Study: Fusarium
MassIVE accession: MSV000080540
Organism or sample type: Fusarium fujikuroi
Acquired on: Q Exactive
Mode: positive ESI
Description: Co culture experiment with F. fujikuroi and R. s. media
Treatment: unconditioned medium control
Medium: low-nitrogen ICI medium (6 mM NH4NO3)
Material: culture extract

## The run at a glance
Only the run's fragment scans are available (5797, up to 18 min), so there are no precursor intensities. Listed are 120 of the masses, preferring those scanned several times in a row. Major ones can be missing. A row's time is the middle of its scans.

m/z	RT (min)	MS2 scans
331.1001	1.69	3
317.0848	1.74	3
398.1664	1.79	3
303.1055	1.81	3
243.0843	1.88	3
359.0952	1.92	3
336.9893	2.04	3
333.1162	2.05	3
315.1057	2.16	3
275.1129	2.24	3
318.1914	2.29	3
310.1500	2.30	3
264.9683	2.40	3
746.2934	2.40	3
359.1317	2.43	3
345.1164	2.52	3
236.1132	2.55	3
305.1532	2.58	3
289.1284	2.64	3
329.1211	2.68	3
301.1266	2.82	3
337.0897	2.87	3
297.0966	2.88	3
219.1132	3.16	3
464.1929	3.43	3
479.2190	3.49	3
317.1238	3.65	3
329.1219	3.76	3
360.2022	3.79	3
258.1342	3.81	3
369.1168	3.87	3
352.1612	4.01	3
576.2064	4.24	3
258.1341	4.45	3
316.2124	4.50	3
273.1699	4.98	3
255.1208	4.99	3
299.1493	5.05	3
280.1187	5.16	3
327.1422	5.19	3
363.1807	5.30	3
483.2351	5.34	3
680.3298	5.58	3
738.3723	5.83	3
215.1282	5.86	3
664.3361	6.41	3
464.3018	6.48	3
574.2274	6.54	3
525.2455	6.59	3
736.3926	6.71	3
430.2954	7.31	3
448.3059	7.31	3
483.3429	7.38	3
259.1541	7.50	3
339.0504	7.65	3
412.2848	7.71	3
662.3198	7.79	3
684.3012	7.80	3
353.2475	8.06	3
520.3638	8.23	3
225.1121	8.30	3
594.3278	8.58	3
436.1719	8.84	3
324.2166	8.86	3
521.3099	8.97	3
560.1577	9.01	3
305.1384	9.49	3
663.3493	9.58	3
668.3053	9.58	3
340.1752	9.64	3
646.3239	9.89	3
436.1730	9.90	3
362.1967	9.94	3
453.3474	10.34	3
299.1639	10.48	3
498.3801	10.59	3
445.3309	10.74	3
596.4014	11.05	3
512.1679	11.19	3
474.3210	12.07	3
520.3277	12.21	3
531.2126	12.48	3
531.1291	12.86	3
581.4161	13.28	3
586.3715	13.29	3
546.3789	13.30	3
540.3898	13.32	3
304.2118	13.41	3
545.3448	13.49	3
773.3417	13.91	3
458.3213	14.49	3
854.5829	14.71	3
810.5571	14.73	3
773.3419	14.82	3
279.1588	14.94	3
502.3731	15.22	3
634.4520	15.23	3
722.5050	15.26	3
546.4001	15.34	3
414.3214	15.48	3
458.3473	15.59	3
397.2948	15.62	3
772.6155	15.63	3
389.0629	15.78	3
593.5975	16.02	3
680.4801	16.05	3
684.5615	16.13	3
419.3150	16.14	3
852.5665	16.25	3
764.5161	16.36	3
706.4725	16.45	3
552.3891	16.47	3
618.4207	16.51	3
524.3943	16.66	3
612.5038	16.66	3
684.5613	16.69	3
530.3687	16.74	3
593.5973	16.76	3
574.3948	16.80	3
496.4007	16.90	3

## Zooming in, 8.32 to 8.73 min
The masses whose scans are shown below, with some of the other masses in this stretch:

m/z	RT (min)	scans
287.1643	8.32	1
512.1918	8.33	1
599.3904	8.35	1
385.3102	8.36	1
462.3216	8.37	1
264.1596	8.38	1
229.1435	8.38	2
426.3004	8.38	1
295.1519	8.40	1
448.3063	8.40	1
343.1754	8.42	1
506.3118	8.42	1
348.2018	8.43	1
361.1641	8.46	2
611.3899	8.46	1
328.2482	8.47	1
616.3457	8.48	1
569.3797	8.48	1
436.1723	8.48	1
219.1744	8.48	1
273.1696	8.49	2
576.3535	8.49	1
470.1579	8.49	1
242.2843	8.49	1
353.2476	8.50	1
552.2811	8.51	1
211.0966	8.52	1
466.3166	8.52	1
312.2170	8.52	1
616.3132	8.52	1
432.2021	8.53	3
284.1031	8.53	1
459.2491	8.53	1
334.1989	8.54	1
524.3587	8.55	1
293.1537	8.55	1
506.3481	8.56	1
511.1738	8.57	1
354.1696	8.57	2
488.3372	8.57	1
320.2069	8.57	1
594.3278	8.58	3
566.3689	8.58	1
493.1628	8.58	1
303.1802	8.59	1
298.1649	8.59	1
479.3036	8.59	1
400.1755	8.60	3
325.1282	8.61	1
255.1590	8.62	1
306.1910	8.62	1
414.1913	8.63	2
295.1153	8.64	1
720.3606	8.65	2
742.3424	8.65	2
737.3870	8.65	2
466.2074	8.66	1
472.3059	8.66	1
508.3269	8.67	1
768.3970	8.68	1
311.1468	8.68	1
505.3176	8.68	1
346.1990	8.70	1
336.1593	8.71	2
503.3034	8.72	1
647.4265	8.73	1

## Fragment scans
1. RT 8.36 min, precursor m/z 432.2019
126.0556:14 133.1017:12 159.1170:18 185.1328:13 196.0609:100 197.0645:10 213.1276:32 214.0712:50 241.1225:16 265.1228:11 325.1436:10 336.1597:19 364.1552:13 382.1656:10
Probably not a sample metabolite as such: calcium adduct ion, CaC17H34N3O7+.

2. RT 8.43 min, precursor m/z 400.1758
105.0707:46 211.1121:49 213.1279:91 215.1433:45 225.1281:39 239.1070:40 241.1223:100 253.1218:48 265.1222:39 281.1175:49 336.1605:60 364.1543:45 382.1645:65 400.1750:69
Ion formula probably C22H26NO6+.
Fragment ions:
  105.0707: C8H9+
  211.1121: C15H15O+
  213.1279: C15H17O+
  215.1433: C15H19O+
  225.1281: C16H17O+
  239.1070: C16H15O2+
  241.1223: C16H17O2+
  253.1218: C17H17O2+
  265.1222: C18H17O2+
  281.1175: C18H17O3+
  336.1605: C21H22NO3+
  364.1543: C22H22NO4+
  382.1645: C22H24NO5+
  400.1750: C22H26NO6+ (precursor)

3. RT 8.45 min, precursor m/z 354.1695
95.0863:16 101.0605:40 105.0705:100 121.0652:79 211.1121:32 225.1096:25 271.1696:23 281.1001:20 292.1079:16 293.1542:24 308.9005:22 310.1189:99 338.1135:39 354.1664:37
Ion formula probably C21H24NO4+. This scan alone may not settle the call.
Fragment ions:
  95.0863: C7H11+
  101.0605: C5H9O2+
  105.0705: C8H9+
  121.0652: C8H9O+
  211.1121: C15H15O+
  271.1696: C18H23O2+
  293.1542: C20H21O2+

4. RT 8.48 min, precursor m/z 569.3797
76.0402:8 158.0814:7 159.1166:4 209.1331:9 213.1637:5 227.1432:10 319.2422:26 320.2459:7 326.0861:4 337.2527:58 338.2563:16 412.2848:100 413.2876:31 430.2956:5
Ion C30H53N2O8+, likely [M+NH4]+ of C30H49NO8; structure open.

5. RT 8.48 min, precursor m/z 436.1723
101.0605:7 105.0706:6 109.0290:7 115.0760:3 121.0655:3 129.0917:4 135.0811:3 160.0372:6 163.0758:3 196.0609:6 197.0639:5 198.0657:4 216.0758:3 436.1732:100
Ion C23H27NNaO6+, likely [M+Na]+ of C23H27NO6; structure open. Another ion of the same compound would help confirm this.
Fragment ions:
  101.0605: C5H9O2+
  105.0706: C8H9+
  109.0290: C6H5O2+
  115.0760: C6H11O2+
  121.0655: C8H9O+
  129.0917: C7H13O2+
  135.0811: C9H11O+
  160.0372: C7H7NNaO2+
  163.0758: C10H11O2+
  196.0609: C9H10NO4+
  198.0657: C11H11NaO2+•
  216.0758: C11H13NaO3+•
  436.1732: C23H27NNaO6+ (precursor)

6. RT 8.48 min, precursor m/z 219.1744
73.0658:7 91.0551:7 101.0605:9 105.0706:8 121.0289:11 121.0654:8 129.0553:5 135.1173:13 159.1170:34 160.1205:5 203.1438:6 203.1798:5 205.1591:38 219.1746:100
Ion formula probably C15H23O+.
Fragment ions:
  73.0658: C4H9O+
  91.0551: C7H7+
  105.0706: C8H9+
  121.0654: C8H9O+
  135.1173: C10H15+
  159.1170: C12H15+
  203.1438: C14H19O+
  205.1591: C14H21O+
  219.1746: C15H23O+ (precursor)

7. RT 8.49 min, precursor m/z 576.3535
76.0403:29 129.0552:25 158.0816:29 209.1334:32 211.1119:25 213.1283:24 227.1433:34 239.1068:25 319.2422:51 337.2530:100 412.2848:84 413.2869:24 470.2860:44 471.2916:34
Ion formula probably C32H50NO8+. Another ion of the same compound would help confirm this.
Fragment ions:
  76.0403: C2H6NO2+
  129.0552: C6H9O3+
  158.0816: C7H12NO3+
  209.1334: C16H17+
  211.1119: C15H15O+
  213.1283: C15H17O+
  227.1433: C16H19O+
  239.1068: C16H15O2+
  319.2422: C24H31+
  337.2530: C24H33O+
  412.2848: C26H38NO3+

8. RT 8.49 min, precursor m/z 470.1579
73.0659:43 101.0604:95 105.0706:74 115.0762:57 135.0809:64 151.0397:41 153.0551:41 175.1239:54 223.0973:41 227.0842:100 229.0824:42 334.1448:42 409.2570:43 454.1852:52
Low-mass fragments fit 115.0762 C6H11O2+, 105.0706 C8H9+, 101.0604 C5H9O2+, 73.0659 C4H9O+.

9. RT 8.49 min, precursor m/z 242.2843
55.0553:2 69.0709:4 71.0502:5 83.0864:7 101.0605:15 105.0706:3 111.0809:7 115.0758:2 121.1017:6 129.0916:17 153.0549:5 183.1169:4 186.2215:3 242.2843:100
Ion formula probably C16H36N+.

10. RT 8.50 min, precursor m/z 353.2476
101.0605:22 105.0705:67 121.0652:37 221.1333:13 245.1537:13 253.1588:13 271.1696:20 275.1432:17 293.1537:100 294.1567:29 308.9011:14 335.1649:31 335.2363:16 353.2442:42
Low-mass fragments fit 105.0705 C8H9+, 101.0605 C5H9O2+.

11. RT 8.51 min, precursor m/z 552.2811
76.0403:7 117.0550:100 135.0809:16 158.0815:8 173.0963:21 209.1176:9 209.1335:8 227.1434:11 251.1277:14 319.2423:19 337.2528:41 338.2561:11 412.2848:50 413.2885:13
Formula candidates: C28H42NO10+ 0.60. Under C28H42NO10+: assigned product ions: 412.2848 C26H38NO3+, 337.2528 C24H33O+, 319.2423 C24H31+, 251.1277 C14H19O4+, 227.1434 C16H19O+, 209.1335 C16H17+, 209.1176 C12H17O3+, 173.0963 C12H13O+, 158.0815 C7H12NO3+, 135.0809 C9H11O+, 117.0550 C5H9O3+.

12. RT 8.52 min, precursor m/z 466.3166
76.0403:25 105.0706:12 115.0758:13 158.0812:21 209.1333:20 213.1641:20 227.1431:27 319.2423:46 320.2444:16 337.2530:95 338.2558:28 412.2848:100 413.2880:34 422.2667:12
Level 3: C26H43NO6 | [M+H]+ | glycocholic acid or isomer | CC(CCC(=O)NCC(=O)O)C1CCC2C3C(O)CC4CC(O)CCC4(C)C3CC(O)C12C. (Lipids and lipid-like molecules / Steroids and steroid derivatives).
Fragment ions:
  76.0403: C2H6NO2+
  105.0706: C8H9+
  158.0812: C7H12NO3+
  209.1333: C16H17+
  213.1641: C16H21+
  227.1431: C16H19O+
  319.2423: C24H31+
  337.2530: C24H33O+
  412.2848: C26H38NO3+

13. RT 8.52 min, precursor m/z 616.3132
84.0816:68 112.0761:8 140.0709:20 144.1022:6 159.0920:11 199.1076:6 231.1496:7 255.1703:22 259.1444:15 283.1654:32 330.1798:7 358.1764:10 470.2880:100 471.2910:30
Low-mass fragments fit 159.0920 C10H11N2+, 84.0816 C5H10N+.

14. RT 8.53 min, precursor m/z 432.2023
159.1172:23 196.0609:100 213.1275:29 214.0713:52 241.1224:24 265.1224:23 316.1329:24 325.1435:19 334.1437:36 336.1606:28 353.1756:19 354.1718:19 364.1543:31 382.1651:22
Probably not a sample metabolite as such: calcium adduct ion, CaC17H34N3O7+.

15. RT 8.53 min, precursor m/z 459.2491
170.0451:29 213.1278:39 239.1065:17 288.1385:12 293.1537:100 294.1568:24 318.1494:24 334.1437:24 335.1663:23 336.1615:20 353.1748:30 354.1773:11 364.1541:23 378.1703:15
Ion C25H35N2O6+, likely [M+NH4]+ of C25H31NO6; structure open.
Fragment ions:
  170.0451: C7H8NO4+
  213.1278: C15H17O+
  239.1065: C16H15O2+
  293.1537: C20H21O2+
  334.1437: C18H22O6+•
  335.1663: C22H23O3+
  353.1748: C22H25O4+
  364.1541: C22H22NO4+
  378.1703: C23H24NO4+

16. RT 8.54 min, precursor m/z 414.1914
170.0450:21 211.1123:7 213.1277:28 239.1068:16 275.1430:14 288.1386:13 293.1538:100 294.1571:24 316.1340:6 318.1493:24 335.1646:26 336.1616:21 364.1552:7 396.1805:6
Composition C23H28NO6+; not identified further.
Fragment ions:
  170.0450: C7H8NO4+
  211.1123: C15H15O+
  213.1277: C15H17O+
  239.1068: C16H15O2+
  275.1430: C20H19O+
  288.1386: C20H18NO+
  293.1538: C20H21O2+
  316.1340: C21H18NO2+
  318.1493: C21H20NO2+
  335.1646: C22H23O3+
  336.1616: C21H22NO3+
  364.1552: C22H22NO4+
  396.1805: C23H26NO5+

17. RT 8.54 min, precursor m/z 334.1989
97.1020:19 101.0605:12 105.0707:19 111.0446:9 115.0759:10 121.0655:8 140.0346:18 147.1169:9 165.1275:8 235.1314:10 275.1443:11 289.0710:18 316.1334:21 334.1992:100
Ion C17H29NNaO4+, likely [M+Na]+ of C17H29NO4; structure open. Likely class: Carboxylic acids and derivatives. Another ion of the same compound would help confirm this.
Fragment ions:
  97.1020: C7H13+
  101.0605: C5H9O2+
  105.0707: C8H9+
  111.0446: C6H7O2+
  115.0759: C6H11O2+
  121.0655: C8H9O+
  140.0346: C6H6NO3+
  147.1169: C11H15+
  165.1275: C11H17O+
  235.1314: C12H20NaO3+
  334.1992: C17H29NNaO4+ (precursor)

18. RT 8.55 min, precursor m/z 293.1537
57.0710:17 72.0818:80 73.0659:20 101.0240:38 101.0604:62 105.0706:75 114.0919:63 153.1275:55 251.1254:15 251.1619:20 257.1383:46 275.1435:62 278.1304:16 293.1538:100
Neutral losses: H2O to 275.1435. Low-mass fragments fit 105.0706 C8H9+, 101.0604 C5H9O2+, 101.0240 C4H5O3+, 73.0659 C4H9O+, 72.0818 C4H10N+, 57.0710 C4H9+.

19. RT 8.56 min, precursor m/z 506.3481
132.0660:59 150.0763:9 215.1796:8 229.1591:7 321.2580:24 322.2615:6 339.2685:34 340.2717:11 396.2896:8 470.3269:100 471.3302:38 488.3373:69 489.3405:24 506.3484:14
Level 3: related to the [M+H]+ ion of Pro-DCA, CC(CCC(=O)N1CCCC1C(=O)O)C1CCC2C3CCC4CC(O)CCC4(C)C3CC(O)C12C, with +O (+15.9949 Da). (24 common, 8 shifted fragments) So [M+H]+ of C29H47NO6. Reads as an extra oxygen (hydroxylated or oxidized form). The link is tentative.
Fragment ions:
  132.0660: C5H10NO3+
  215.1796: C16H23+
  229.1591: C16H21O+
  339.2685: C24H35O+
  470.3269: C29H44NO4+
  488.3373: C29H46NO5+
  506.3484: C29H48NO6+ (precursor)

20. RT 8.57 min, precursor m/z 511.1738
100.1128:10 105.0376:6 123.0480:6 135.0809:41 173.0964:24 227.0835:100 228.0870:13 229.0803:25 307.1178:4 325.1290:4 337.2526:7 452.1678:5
Formula candidates: C23H31N2O9S+ 0.08. Low-mass fragments fit 100.1128 C6H14N+.

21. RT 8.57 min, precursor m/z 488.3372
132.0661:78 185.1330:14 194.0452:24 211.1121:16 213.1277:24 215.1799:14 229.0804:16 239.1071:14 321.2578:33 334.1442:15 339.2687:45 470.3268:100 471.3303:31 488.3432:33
Appears at about the same time as scan 19, and together they fit one molecule, C29H47NO6, as [M+H]+ there and [M+H-H2O]+ here. That would make the ion C29H46NO5+.
Fragment ions:
  132.0661: C5H10NO3+
  185.1330: C14H17+
  194.0452: C9H8NO4+
  211.1121: C15H15O+
  213.1277: C15H17O+
  215.1799: C16H23+
  239.1071: C16H15O2+
  321.2578: C24H33+
  339.2687: C24H35O+
  470.3268: C29H44NO4+
  488.3432: C29H46NO5+ (precursor)

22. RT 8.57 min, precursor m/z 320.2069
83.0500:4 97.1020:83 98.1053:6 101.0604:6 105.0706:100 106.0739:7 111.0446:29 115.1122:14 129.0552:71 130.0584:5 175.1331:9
Ion formula probably C15H30NO6+.
Fragment ions:
  83.0500: C5H7O+
  97.1020: C7H13+
  101.0604: C5H9O2+
  105.0706: C8H9+
  111.0446: C6H7O2+
  115.1122: C7H15O+
  129.0552: C6H9O3+
  175.1331: C9H19O3+

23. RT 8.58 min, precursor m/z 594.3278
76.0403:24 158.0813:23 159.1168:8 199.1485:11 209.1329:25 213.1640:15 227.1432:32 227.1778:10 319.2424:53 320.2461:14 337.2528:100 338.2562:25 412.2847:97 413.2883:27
Low-mass fragments fit 159.1168 C12H15+, 76.0403 C2H6NO2+.

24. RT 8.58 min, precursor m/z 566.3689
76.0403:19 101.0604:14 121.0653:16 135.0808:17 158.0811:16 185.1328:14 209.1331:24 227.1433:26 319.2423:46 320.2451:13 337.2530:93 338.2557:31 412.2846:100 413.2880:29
Low-mass fragments fit 101.0604 C5H9O2+, 76.0403 C2H6NO2+.

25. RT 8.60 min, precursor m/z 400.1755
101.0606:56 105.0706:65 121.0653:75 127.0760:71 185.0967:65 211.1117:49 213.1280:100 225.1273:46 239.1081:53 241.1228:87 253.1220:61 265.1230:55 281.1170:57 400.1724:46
Ion C22H26NO6+, likely [M+H]+ of C22H25NO6; structure open.
Fragment ions:
  101.0606: C5H9O2+
  105.0706: C8H9+
  121.0653: C8H9O+
  127.0760: C7H11O2+
  185.0967: C13H13O+
  211.1117: C15H15O+
  213.1280: C15H17O+
  225.1273: C16H17O+
  239.1081: C16H15O2+
  241.1228: C16H17O2+
  253.1220: C17H17O2+
  265.1230: C18H17O2+
  281.1170: C18H17O3+
  400.1724: C22H26NO6+ (precursor)

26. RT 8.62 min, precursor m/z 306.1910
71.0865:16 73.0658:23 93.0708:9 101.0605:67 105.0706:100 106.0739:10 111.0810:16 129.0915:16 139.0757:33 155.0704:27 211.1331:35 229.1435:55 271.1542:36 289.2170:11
Ion C14H28NO6+, likely [M+NH4]+ of C14H24O6; structure open.
Fragment ions:
  71.0865: C5H11+
  73.0658: C4H9O+
  93.0708: C7H9+
  101.0605: C5H9O2+
  105.0706: C8H9+
  111.0810: C7H11O+
  129.0915: C7H13O2+
  139.0757: C8H11O2+
  155.0704: C8H11O3+
  211.1331: C12H19O3+
  229.1435: C12H21O4+
  271.1542: C14H23O5+

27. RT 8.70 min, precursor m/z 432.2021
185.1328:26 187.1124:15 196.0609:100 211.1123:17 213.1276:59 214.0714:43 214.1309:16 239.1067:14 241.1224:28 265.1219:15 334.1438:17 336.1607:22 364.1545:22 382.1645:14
Probably not a sample metabolite as such: calcium adduct ion, CaC17H34N3O7+.

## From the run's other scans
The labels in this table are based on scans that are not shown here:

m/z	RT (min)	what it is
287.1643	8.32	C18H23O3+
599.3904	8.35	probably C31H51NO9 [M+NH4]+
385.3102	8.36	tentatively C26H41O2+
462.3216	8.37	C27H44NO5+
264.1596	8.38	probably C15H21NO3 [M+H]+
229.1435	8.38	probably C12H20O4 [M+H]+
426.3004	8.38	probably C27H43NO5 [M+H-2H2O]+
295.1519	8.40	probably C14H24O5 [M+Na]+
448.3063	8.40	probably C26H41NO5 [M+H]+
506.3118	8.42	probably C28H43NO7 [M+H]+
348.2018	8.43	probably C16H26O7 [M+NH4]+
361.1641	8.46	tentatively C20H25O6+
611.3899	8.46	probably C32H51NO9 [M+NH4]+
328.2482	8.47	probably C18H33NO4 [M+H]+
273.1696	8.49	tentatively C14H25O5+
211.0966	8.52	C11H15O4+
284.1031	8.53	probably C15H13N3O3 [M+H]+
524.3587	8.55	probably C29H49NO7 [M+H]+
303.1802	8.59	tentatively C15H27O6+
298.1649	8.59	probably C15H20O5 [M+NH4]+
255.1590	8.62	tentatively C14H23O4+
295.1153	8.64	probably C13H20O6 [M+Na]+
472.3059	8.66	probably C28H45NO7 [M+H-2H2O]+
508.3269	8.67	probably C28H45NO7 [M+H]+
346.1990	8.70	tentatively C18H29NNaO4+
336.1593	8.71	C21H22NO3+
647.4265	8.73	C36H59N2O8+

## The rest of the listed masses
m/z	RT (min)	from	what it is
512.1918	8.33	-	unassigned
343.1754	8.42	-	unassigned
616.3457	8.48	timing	probably [M+Na]+ of the molecule that gives 611.3899 (C32H51NO9)
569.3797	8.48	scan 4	probably C30H49NO8 [M+NH4]+
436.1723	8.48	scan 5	probably C23H27NO6 [M+Na]+
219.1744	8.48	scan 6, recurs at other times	tentatively C15H23O+ (perhaps background, or a peak's tail)
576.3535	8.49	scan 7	tentatively C32H50NO8+
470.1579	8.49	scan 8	unassigned
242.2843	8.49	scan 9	tentatively C16H36N+
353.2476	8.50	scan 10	unassigned
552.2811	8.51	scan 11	unassigned
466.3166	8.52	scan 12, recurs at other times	tentatively glycocholic acid or an isomer, C26H43NO6 [M+H]+ (perhaps background, or a peak's tail)
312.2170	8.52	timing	probably [M+H]+ of the molecule that gives 334.1989 (C17H29NO4)
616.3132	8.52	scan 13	unassigned
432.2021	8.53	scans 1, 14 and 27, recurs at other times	probably a calcium adduct ion (perhaps background, or a peak's tail)
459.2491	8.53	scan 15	probably C25H31NO6 [M+NH4]+
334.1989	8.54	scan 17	probably C17H29NO4 [M+Na]+
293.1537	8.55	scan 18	unassigned
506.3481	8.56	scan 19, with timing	probably [M+H-H2O]+ of the molecule that gives 524.3587 (C29H49NO7)
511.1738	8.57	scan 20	unassigned
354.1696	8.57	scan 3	tentatively C21H24NO4+
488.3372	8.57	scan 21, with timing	probably [M+H-2H2O]+ of the molecule that gives 524.3587 (C29H49NO7)
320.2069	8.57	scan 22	tentatively C15H30NO6+
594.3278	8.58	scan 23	unassigned
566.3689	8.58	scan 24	unassigned
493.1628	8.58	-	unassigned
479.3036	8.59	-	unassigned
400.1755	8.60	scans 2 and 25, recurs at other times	probably C22H25NO6 [M+H]+ (perhaps background, or a peak's tail)
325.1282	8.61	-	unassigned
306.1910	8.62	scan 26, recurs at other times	probably C14H24O6 [M+NH4]+ (perhaps background, or a peak's tail)
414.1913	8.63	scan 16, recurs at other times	C23H28NO6+ (perhaps background, or a peak's tail)
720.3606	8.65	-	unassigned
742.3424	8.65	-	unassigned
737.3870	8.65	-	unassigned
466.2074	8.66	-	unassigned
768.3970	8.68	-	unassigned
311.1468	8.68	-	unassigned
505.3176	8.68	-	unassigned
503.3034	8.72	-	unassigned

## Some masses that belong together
- At 8.46 min, 2 masses probably come from one molecule, C32H51NO9: 611.3899 [M+NH4]+ and 616.3457 [M+Na]+.
- At 8.54 min, 2 masses probably come from one molecule, C17H29NO4: 334.1989 [M+Na]+ and 312.2170 [M+H]+.
- At 8.55 min, 3 masses probably come from one molecule, C29H49NO7: 524.3587 [M+H]+, 506.3481 [M+H-H2O]+ and 488.3372 [M+H-2H2O]+.